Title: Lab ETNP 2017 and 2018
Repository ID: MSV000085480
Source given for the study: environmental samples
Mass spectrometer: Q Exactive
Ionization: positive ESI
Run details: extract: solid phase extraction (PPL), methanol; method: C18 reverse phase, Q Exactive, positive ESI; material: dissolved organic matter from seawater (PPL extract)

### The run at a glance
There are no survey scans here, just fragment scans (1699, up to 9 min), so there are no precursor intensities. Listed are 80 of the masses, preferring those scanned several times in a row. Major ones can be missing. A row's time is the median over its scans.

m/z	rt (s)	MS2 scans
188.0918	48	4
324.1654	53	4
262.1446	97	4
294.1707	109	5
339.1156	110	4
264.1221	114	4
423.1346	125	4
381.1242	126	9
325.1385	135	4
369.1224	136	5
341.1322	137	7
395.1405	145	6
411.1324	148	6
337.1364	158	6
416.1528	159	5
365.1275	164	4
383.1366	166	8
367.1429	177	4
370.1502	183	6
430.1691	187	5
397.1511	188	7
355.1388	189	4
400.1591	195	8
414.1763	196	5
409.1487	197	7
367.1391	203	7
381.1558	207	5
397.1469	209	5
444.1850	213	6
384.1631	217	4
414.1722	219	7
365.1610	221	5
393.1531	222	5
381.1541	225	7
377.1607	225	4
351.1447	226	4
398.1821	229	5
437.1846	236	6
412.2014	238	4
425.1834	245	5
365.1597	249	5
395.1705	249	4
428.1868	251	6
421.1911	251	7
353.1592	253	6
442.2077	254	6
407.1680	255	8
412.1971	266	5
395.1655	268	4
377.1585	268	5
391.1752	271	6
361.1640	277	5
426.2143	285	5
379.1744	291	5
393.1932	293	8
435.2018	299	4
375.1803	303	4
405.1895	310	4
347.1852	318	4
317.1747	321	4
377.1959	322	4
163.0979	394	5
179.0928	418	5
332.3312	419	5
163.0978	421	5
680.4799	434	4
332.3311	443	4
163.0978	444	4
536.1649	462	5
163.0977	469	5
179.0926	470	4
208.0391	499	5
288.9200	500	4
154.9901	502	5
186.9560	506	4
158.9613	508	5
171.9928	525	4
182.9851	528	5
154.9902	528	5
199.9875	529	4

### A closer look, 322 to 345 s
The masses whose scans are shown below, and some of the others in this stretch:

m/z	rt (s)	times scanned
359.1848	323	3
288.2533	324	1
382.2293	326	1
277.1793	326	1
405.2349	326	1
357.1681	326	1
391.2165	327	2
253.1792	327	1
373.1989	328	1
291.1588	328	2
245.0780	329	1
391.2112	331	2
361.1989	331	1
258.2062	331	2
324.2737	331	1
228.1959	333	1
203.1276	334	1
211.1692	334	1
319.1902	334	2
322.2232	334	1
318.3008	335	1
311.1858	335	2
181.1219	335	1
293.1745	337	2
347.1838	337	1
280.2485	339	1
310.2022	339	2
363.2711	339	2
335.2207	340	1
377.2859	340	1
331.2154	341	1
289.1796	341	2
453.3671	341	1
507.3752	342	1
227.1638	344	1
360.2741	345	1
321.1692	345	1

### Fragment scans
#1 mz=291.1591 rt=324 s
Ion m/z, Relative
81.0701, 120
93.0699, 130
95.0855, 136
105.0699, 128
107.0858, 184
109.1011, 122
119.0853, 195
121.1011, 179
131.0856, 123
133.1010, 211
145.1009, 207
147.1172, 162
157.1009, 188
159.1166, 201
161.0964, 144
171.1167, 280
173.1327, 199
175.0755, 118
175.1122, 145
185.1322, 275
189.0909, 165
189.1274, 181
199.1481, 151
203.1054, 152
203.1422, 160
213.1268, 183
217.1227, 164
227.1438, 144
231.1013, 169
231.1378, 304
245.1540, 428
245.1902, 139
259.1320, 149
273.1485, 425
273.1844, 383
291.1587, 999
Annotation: The ion is C17H23O4+. Confidence 0.99.
Assigned peaks:
291.1587 C17H23O4+ precursor
273.1485 C17H21O3+ loss of H2O
259.1320 C16H19O3+ loss of CH4O
245.1540 C16H21O2+ loss of CH2O2
231.1378 C15H19O2+ loss of C2H4O2
231.1013 C14H15O3+ loss of C3H8O
227.1438 C16H19O+ loss of CH2O2 + H2O
217.1227 C14H17O2+ loss of C3H6O2
213.1268 C15H17O+ loss of C2H6O3
203.1422 C14H19O+ loss of C3H4O3
199.1481 C15H19+ loss of C2H4O4
189.1274 C13H17O+ loss of C4H6O3
189.0909 C12H13O2+ loss of C5H10O2
185.1322 C14H17+ loss of C3H6O4
175.1122 C12H15O+ loss of C5H8O3
175.0755 C11H11O2+ loss of C6H12O2
173.1327 C13H17+ loss of C4H6O4
171.1167 C13H15+ loss of C4H8O4
161.0964 C11H13O+ loss of C6H10O3
159.1166 C12H15+ loss of C5H8O4
157.1009 C12H13+ loss of C5H10O4
147.1172 C11H15+ loss of C6H8O4
145.1009 C11H13+ loss of C6H10O4
133.1010 C10H13+ loss of C7H10O4
131.0856 C10H11+ loss of C7H12O4
121.1011 C9H13+ loss of C8H10O4
119.0853 C9H11+ loss of C8H12O4
109.1011 C8H13+ loss of C9H10O4
107.0858 C8H11+ loss of C9H12O4
105.0699 C8H9+ loss of C9H14O4
95.0855 C7H11+ loss of C10H12O4
93.0699 C7H9+ loss of C10H14O4
81.0701 C6H9+

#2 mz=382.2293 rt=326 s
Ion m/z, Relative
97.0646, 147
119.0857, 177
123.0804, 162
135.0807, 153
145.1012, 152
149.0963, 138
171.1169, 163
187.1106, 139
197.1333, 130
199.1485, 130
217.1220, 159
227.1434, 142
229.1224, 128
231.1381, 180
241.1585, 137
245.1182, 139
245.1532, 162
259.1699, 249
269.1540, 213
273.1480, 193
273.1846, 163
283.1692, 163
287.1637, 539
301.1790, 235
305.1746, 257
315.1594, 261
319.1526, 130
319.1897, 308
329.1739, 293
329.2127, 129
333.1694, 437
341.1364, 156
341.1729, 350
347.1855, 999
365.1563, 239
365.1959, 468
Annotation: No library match. No confident formula. By mass alone: 171.1169 C13H15+, 149.0963 C10H13O+, 145.1012 C11H13+, 135.0807 C9H11O+, 119.0857 C9H11+.

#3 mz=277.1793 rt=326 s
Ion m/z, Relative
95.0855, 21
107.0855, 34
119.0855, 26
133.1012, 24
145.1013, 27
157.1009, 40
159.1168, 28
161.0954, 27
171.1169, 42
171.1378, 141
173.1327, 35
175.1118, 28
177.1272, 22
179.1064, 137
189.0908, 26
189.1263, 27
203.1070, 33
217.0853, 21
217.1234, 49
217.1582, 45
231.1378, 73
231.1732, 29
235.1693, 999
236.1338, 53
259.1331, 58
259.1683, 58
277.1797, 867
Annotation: The ion is C17H25O3+. Confidence 0.99.
Assigned peaks:
277.1797 C17H25O3+ precursor
259.1683 C17H23O2+ loss of H2O
235.1693 C15H23O2+ loss of C2H2O
231.1378 C15H19O2+ loss of C2H6O
217.1582 C15H21O+ loss of C2H4O2
217.1234 C14H17O2+ loss of C3H8O
179.1064 C11H15O2+ loss of C6H10O
171.1378 C10H19O2+ loss of C7H6O
171.1169 C13H15+ loss of C4H10O3
157.1009 C12H13+ loss of C5H12O3

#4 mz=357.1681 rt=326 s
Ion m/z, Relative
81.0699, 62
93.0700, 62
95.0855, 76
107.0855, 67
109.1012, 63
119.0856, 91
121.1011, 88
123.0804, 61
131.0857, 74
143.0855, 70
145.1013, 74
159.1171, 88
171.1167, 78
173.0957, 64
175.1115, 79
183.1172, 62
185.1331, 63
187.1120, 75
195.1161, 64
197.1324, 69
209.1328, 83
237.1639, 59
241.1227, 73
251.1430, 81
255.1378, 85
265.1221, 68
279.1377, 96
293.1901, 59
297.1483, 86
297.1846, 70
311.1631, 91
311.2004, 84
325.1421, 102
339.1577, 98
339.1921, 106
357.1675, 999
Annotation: Tentative composition C19H26NaO5+. Another ion of the same compound would help confirm this. Confidence 0.75.
Assigned peaks:
357.1675 C19H26NaO5+ precursor
339.1577 C19H24NaO4+ loss of H2O
325.1421 C18H22NaO4+ loss of CH4O
311.1631 C18H24NaO3+ loss of CH2O2
297.1483 C19H21O3+
279.1377 C19H19O2+
265.1221 C18H17O2+
255.1378 C17H19O2+
251.1430 C18H19O+
241.1227 C16H17O2+
237.1639 C18H21+
209.1328 C16H17+
197.1324 C15H17+ loss of C4H9NaO5
195.1161 C15H15+
187.1120 C13H15O+ loss of C6H11NaO4
185.1331 C14H17+ loss of C5H9NaO5
183.1172 C14H15+ loss of C5H11NaO5
175.1115 C12H15O+ loss of C7H11NaO4
173.0957 C12H13O+ loss of C7H13NaO4
171.1167 C13H15+ loss of C6H11NaO5
159.1171 C12H15+ loss of C7H11NaO5
145.1013 C11H13+
143.0855 C11H11+
131.0857 C10H11+
123.0804 C8H11O+
121.1011 C9H13+
119.0856 C9H11+
109.1012 C8H13+
107.0855 C8H11+
95.0855 C7H11+
93.0700 C7H9+
81.0699 C6H9+

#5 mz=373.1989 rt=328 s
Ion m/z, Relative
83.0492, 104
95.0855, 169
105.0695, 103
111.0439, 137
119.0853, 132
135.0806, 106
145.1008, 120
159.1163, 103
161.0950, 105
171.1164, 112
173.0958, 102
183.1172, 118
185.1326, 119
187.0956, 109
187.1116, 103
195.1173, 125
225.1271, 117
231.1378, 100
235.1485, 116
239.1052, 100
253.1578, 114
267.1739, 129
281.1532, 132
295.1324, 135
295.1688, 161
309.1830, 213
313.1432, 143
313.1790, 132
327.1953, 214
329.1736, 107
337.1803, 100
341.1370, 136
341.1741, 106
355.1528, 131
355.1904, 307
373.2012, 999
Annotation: Tentative composition C22H29O5+. This scan alone may not settle the call. Confidence 0.65.
Assigned peaks:
373.2012 C22H29O5+ precursor
355.1904 C22H27O4+ loss of H2O
341.1741 C21H25O4+ loss of CH4O
337.1803 C22H25O3+ loss of 2 H2O
329.1736 C20H25O4+ loss of C2H4O
327.1953 C21H27O3+ loss of CH2O2
313.1790 C20H25O3+ loss of C2H4O2
313.1432 C19H21O4+ loss of C3H8O
295.1688 C20H23O2+ loss of C2H6O3
295.1324 C19H19O3+
281.1532 C19H21O2+ loss of C3H8O3
267.1739 C19H23O+ loss of C3H6O4
253.1578 C18H21O+ loss of C4H8O4
235.1485 C18H19+ loss of C4H10O5
231.1378 C15H19O2+ loss of C7H10O3
225.1271 C16H17O+ loss of C6H12O4
195.1173 C15H15+ loss of C7H14O5
187.1116 C13H15O+ loss of C9H14O4
187.0956 C9H15O4+ loss of C13H14O
185.1326 C14H17+ loss of C8H12O5
183.1172 C14H15+ loss of C8H14O5
173.0958 C12H13O+
171.1164 C13H15+
159.1163 C12H15+
145.1008 C11H13+
135.0806 C9H11O+
119.0853 C9H11+
111.0439 C6H7O2+
105.0695 C8H9+
95.0855 C7H11+
83.0492 C5H7O+

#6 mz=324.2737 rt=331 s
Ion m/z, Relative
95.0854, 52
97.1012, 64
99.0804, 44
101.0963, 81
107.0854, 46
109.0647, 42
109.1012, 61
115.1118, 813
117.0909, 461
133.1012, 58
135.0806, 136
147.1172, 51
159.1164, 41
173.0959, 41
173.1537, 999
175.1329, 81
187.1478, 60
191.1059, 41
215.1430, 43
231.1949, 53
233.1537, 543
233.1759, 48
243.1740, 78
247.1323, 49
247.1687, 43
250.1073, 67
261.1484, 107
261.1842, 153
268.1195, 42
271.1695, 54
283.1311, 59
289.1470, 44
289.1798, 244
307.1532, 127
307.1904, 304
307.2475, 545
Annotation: Ion C16H38NO5+, likely [M+NH4]+ of C16H34O5; structure open. Confidence 0.97. Likely class: Organooxygen compounds.
Possible structures for C16H34O5 [M+NH4]+ (probability):
CCCCOCC(C)OCC(C)OCC(C)OCC(C)O (0.09)
3-[3-[3-(3-butoxypropoxy)propoxy]propoxy]propan-1-ol, CCCCOCCCOCCCOCCCOCCCO (0.08)
other (0.83)
Assigned peaks:
307.2475 C16H35O5+ loss of NH3
231.1949 C13H27O3+
175.1329 C9H19O3+
173.1537 C10H21O2+
159.1164 C12H15+
147.1172 C11H15+
135.0806 C9H11O+
133.1012 C10H13+
117.0909 C6H13O2+
115.1118 C7H15O+
109.1012 C8H13+
109.0647 C7H9O+
107.0854 C8H11+
101.0963 C6H13O+
99.0804 C6H11O+
97.1012 C7H13+
95.0854 C7H11+

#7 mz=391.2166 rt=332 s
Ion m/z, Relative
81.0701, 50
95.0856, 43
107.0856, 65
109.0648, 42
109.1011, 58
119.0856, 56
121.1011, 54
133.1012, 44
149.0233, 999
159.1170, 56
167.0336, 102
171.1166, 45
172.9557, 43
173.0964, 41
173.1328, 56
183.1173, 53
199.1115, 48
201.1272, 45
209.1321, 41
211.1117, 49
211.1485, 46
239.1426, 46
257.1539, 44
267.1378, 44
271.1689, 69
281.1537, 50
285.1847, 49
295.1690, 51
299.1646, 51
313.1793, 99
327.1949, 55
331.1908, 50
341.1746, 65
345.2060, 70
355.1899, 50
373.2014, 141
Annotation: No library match. No confident formula. By mass alone: 173.1328 C13H17+, 159.1170 C12H15+, 121.1011 C9H13+, 119.0856 C9H11+, 109.1011 C8H13+, 107.0856 C8H11+.

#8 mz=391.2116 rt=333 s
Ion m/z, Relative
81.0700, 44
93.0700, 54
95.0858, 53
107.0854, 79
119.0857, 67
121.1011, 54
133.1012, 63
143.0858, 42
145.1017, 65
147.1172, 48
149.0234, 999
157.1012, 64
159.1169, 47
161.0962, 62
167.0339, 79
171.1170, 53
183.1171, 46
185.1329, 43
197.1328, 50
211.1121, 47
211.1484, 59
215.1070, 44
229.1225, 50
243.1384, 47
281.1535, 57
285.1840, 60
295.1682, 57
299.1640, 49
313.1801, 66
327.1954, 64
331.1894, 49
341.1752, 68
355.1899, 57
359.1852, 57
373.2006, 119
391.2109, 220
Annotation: The ion is C22H31O6+. Confidence 1.00.
Assigned peaks:
391.2109 C22H31O6+ precursor
373.2006 C22H29O5+ loss of H2O
359.1852 C21H27O5+ loss of CH4O
355.1899 C22H27O4+ loss of 2 H2O
341.1752 C21H25O4+
331.1894 C20H27O4+ loss of C2H4O2
327.1954 C21H27O3+ loss of CH2O2 + H2O
313.1801 C20H25O3+ loss of C2H6O3
299.1640 C19H23O3+ loss of C3H8O3
295.1682 C20H23O2+
285.1840 C19H25O2+ loss of C3H6O4
281.1535 C19H21O2+
243.1384 C16H19O2+ loss of C6H12O4
229.1225 C15H17O2+ loss of C7H14O4
215.1070 C14H15O2+ loss of C8H16O4
211.1484 C16H19+ loss of C6H12O6
211.1121 C15H15O+ loss of C7H16O5
197.1328 C15H17+ loss of C7H14O6
185.1329 C14H17+
183.1171 C14H15+
171.1170 C13H15+
167.0339 C8H7O4+
161.0962 C11H13O+
159.1169 C12H15+
157.1012 C12H13+
149.0234 C8H5O3+
147.1172 C11H15+
145.1017 C11H13+
143.0858 C11H11+
133.1012 C10H13+
121.1011 C9H13+
119.0857 C9H11+
107.0854 C8H11+
95.0858 C7H11+
93.0700 C7H9+
81.0700 C6H9+

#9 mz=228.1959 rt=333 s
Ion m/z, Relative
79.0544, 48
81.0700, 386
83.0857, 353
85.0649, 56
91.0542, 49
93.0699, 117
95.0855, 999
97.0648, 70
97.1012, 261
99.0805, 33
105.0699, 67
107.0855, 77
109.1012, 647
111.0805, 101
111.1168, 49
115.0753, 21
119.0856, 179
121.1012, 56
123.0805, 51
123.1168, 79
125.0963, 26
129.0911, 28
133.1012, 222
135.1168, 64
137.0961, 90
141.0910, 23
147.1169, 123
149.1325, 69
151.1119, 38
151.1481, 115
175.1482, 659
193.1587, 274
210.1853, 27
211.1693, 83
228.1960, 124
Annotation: The ion is C13H26NO2+. Confidence 1.00. Likely class: Fatty Acyls.
Assigned peaks:
228.1960 C13H26NO2+ precursor
211.1693 C13H23O2+ loss of NH3
193.1587 C13H21O+ loss of H2O + NH3
175.1482 C13H19+ loss of 2 H2O + NH3
151.1481 C11H19+ loss of C2H7NO2
149.1325 C11H17+
147.1169 C11H15+
135.1168 C10H15+
133.1012 C10H13+
123.1168 C9H15+ loss of C4H11NO2
123.0805 C8H11O+
121.1012 C9H13+
119.0856 C9H11+
111.1168 C8H15+ loss of C5H11NO2
111.0805 C7H11O+ loss of C6H15NO
109.1012 C8H13+ loss of C5H13NO2
107.0855 C8H11+
105.0699 C8H9+
97.1012 C7H13+ loss of C6H13NO2
97.0648 C6H9O+ loss of C7H17NO
95.0855 C7H11+ loss of C6H15NO2
93.0699 C7H9+
91.0542 C7H7+
85.0649 C5H9O+ loss of C8H17NO
83.0857 C6H11+ loss of C7H15NO2
81.0700 C6H9+ loss of C7H17NO2
79.0544 C6H7+

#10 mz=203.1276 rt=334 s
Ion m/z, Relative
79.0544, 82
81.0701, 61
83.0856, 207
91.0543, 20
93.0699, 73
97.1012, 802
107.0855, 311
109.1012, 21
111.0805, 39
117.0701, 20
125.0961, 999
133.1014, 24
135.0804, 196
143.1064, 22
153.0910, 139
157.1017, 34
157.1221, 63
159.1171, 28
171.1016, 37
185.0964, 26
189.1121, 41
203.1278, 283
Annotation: The ion is C10H19O4+. Possibly formed in the source. Confidence 1.00.
Assigned peaks:
203.1278 C10H19O4+ precursor
189.1121 C9H17O4+ loss of CH2
157.1221 C9H17O2+ loss of CH2O2
153.0910 C9H13O2+
135.0804 C9H11O+
125.0961 C8H13O+ loss of C2H6O3
107.0855 C8H11+
97.1012 C7H13+ loss of C3H6O4
93.0699 C7H9+
83.0856 C6H11+ loss of C4H8O4
81.0701 C6H9+ loss of C4H10O4
79.0544 C6H7+

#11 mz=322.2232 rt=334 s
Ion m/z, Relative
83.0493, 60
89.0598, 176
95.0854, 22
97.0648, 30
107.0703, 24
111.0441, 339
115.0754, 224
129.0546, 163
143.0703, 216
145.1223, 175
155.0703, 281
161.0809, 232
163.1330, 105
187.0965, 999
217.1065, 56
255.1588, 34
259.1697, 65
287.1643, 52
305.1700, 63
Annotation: The ion is C15H32NO6+. Confidence 1.00.
Assigned peaks:
163.1330 C8H19O3+ loss of C7H13NO3
161.0809 C7H13O4+ loss of C8H19NO2
155.0703 C8H11O3+
145.1223 C8H17O2+ loss of C7H15NO4
143.0703 C7H11O3+
129.0546 C6H9O3+
115.0754 C6H11O2+
111.0441 C6H7O2+
89.0598 C4H9O2+
83.0493 C5H7O+

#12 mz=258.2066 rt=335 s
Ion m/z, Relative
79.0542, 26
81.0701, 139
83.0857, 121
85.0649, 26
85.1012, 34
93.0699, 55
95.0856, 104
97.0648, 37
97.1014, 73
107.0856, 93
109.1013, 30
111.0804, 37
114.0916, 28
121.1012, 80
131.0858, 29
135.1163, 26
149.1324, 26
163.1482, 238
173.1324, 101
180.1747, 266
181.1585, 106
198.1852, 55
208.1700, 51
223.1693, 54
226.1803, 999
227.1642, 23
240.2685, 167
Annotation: The ion is C14H28NO3+. Confidence 1.00.
Assigned peaks:
226.1803 C13H24NO2+ loss of CH4O
223.1693 C14H23O2+ loss of H2O + NH3
208.1700 C13H22NO+
198.1852 C12H24NO+ loss of C2H4O2
181.1585 C12H21O+ loss of C2H7NO2
180.1747 C12H22N+ loss of C2H6O3
173.1324 C13H17+
163.1482 C12H19+
121.1012 C9H13+
107.0856 C8H11+
97.1014 C7H13+ loss of C7H15NO3
95.0856 C7H11+ loss of C7H17NO3
93.0699 C7H9+
83.0857 C6H11+ loss of C8H17NO3
81.0701 C6H9+ loss of C8H19NO3

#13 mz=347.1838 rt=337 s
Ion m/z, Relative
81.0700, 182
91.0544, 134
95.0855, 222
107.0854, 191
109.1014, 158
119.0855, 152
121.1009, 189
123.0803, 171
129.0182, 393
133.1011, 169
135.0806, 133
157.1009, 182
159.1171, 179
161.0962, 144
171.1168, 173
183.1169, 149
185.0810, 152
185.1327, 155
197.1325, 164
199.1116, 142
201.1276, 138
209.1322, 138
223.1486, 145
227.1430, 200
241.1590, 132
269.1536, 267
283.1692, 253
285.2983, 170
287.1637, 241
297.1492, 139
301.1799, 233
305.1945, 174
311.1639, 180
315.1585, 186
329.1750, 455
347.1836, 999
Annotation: The ion is C20H27O5+. Confidence 1.00.
Assigned peaks:
347.1836 C20H27O5+ precursor
329.1750 C20H25O4+ loss of H2O
315.1585 C19H23O4+ loss of CH4O
311.1639 C20H23O3+ loss of 2 H2O
301.1799 C19H25O3+ loss of CH2O2
297.1492 C19H21O3+
287.1637 C18H23O3+ loss of C2H4O2
283.1692 C19H23O2+ loss of CH2O2 + H2O
269.1536 C18H21O2+ loss of C2H6O3
241.1590 C17H21O+ loss of C3H6O4
227.1430 C16H19O+ loss of C4H8O4
223.1486 C17H19+ loss of C3H8O5
209.1322 C16H17+ loss of C4H10O5
201.1276 C14H17O+ loss of C6H10O4
199.1116 C14H15O+ loss of C6H12O4
197.1325 C15H17+ loss of C5H10O5
185.1327 C14H17+ loss of C6H10O5
185.0810 C9H13O4+ loss of C11H14O
183.1169 C14H15+ loss of C6H12O5
171.1168 C13H15+ loss of C7H12O5
161.0962 C11H13O+ loss of C9H14O4
159.1171 C12H15+ loss of C8H12O5
157.1009 C12H13+ loss of C8H14O5
135.0806 C9H11O+
133.1011 C10H13+
129.0182 C5H5O4+
123.0803 C8H11O+
121.1009 C9H13+
119.0855 C9H11+
109.1014 C8H13+
107.0854 C8H11+
95.0855 C7H11+
91.0544 C7H7+
81.0700 C6H9+

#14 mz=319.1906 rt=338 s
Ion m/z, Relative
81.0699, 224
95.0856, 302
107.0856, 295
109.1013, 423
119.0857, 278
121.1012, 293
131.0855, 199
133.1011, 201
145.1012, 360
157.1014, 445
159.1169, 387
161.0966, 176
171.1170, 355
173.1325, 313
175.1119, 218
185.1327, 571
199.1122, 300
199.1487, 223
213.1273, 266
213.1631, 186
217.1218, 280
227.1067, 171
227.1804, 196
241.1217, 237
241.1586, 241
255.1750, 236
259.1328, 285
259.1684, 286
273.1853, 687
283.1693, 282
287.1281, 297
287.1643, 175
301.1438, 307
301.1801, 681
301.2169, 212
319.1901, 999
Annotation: The ion is C19H27O4+. Confidence 1.00.
Assigned peaks:
319.1901 C19H27O4+ precursor
301.1801 C19H25O3+ loss of H2O
287.1643 C18H23O3+ loss of CH4O
283.1693 C19H23O2+ loss of 2 H2O
273.1853 C18H25O2+ loss of CH2O2
259.1684 C17H23O2+ loss of C2H4O2
259.1328 C16H19O3+ loss of C3H8O
255.1750 C18H23O+ loss of CH2O2 + H2O
241.1586 C17H21O+ loss of C2H6O3
241.1217 C16H17O2+
227.1804 C17H23+ loss of C2H4O4
217.1218 C14H17O2+ loss of C5H10O2
213.1631 C16H21+ loss of C3H6O4
213.1273 C15H17O+ loss of C4H10O3
199.1487 C15H19+ loss of C4H8O4
199.1122 C14H15O+ loss of C5H12O3
185.1327 C14H17+ loss of C5H10O4
175.1119 C12H15O+ loss of C7H12O3
173.1325 C13H17+ loss of C6H10O4
171.1170 C13H15+ loss of C6H12O4
161.0966 C11H13O+ loss of C8H14O3
159.1169 C12H15+ loss of C7H12O4
157.1014 C12H13+ loss of C7H14O4
145.1012 C11H13+ loss of C8H14O4
133.1011 C10H13+ loss of C9H14O4
131.0855 C10H11+ loss of C9H16O4
121.1012 C9H13+ loss of C10H14O4
119.0857 C9H11+
109.1013 C8H13+
107.0856 C8H11+
95.0856 C7H11+
81.0699 C6H9+

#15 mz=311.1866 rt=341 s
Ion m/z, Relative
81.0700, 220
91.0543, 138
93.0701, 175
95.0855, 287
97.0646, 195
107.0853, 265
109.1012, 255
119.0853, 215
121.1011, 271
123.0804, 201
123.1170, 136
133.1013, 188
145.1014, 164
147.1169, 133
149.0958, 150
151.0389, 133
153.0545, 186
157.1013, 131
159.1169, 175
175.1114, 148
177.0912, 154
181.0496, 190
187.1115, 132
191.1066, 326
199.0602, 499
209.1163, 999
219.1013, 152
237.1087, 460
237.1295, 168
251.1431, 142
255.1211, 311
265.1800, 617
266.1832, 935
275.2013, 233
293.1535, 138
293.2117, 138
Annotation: Ion C17H27O5+, likely [M+H]+ of C17H26O5; structure open. Confidence 0.88.
Assigned peaks:
265.1800 C16H25O3+ loss of CH2O2
209.1163 C12H17O3+ loss of C5H10O2
199.0602 C9H11O5+ loss of C8H16
191.1066 C12H15O2+ loss of C5H12O3
181.0496 C9H9O4+ loss of C8H18O
177.0912 C11H13O2+ loss of C6H14O3
175.1114 C12H15O+ loss of C5H12O4
159.1169 C12H15+ loss of C5H12O5
157.1013 C12H13+
153.0545 C8H9O3+ loss of C9H18O2
151.0389 C8H7O3+ loss of C9H20O2
149.0958 C10H13O+ loss of C7H14O4
147.1169 C11H15+ loss of C6H12O5
145.1014 C11H13+ loss of C6H14O5
133.1013 C10H13+ loss of C7H14O5
123.1170 C9H15+ loss of C8H12O5
123.0804 C8H11O+ loss of C9H16O4
121.1011 C9H13+ loss of C8H14O5
119.0853 C9H11+ loss of C8H16O5
109.1012 C8H13+
107.0853 C8H11+
97.0646 C6H9O+
95.0855 C7H11+
93.0701 C7H9+
91.0543 C7H7+
81.0700 C6H9+

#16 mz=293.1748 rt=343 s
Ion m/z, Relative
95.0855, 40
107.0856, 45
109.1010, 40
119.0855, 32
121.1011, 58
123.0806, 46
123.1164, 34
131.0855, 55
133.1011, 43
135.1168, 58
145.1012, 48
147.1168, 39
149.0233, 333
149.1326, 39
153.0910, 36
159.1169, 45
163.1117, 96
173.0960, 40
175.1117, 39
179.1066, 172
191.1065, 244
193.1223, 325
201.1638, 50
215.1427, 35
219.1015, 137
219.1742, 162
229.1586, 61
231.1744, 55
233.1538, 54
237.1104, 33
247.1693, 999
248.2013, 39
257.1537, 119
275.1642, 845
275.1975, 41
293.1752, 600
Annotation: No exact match. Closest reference: Terrecyclic Acid, C=C1C(=O)CC2C3CCC(C(=O)O)C12CC3(C)C ([M+H]+ 249.1485), shifted by +44.0262 (+C2H4O). Formula C17H24O4, [M+H]+. The link is tentative.
Assigned peaks:
293.1752 C17H25O4+ precursor
275.1642 C17H23O3+ loss of H2O
257.1537 C17H21O2+ loss of 2 H2O
247.1693 C16H23O2+ loss of CH2O2
233.1538 C15H21O2+ loss of C2H4O2
231.1744 C16H23O+ loss of CH2O3
229.1586 C16H21O+ loss of CH2O2 + H2O
219.1742 C15H23O+ loss of C2H2O3
219.1015 C13H15O3+ loss of C4H10O
215.1427 C15H19O+ loss of C2H6O3
191.1065 C12H15O2+ loss of C5H10O2
175.1117 C12H15O+ loss of C5H10O3
173.0960 C12H13O+ loss of C5H12O3
163.1117 C11H15O+ loss of C6H10O3
159.1169 C12H15+ loss of C5H10O4
153.0910 C9H13O2+ loss of C8H12O2
147.1168 C11H15+ loss of C6H10O4
145.1012 C11H13+ loss of C6H12O4
135.1168 C10H15+ loss of C7H10O4
133.1011 C10H13+ loss of C7H12O4
131.0855 C10H11+ loss of C7H14O4
123.0806 C8H11O+ loss of C9H14O3
121.1011 C9H13+ loss of C8H12O4
119.0855 C9H11+ loss of C8H14O4
107.0856 C8H11+ loss of C9H14O4
95.0855 C7H11+ loss of C10H14O4

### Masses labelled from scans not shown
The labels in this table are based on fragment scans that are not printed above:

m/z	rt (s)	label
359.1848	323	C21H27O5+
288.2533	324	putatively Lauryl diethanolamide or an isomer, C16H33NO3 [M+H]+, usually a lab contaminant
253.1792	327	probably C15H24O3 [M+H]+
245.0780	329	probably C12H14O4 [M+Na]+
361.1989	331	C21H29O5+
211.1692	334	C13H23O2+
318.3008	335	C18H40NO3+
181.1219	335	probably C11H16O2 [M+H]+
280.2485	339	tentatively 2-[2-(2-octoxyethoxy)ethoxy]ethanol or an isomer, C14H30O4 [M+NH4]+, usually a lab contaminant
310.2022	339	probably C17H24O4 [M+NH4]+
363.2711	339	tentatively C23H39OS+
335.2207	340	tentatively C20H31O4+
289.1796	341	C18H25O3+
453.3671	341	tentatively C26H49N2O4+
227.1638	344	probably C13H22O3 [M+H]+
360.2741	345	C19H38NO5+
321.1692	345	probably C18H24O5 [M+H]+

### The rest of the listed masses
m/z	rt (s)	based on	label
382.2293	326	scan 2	unknown
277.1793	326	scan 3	C17H25O3+
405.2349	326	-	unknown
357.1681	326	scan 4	tentatively C19H26NaO5+
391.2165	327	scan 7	unknown
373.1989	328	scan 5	tentatively C22H29O5+
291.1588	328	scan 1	C17H23O4+
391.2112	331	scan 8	C22H31O6+
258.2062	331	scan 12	C14H28NO3+
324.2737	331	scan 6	probably C16H34O5 [M+NH4]+
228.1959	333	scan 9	C13H26NO2+
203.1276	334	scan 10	C10H19O4+
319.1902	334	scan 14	C19H27O4+
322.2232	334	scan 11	C15H32NO6+
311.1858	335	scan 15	probably C17H26O5 [M+H]+
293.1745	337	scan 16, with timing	probably [M+H]+ of the molecule that gives 310.2022 (C17H24O4)
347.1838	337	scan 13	C20H27O5+
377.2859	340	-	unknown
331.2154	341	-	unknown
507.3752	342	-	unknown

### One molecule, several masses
- At 339 s, 2 masses probably come from one molecule, C17H24O4: 310.2022 [M+NH4]+ and 293.1745 [M+H]+.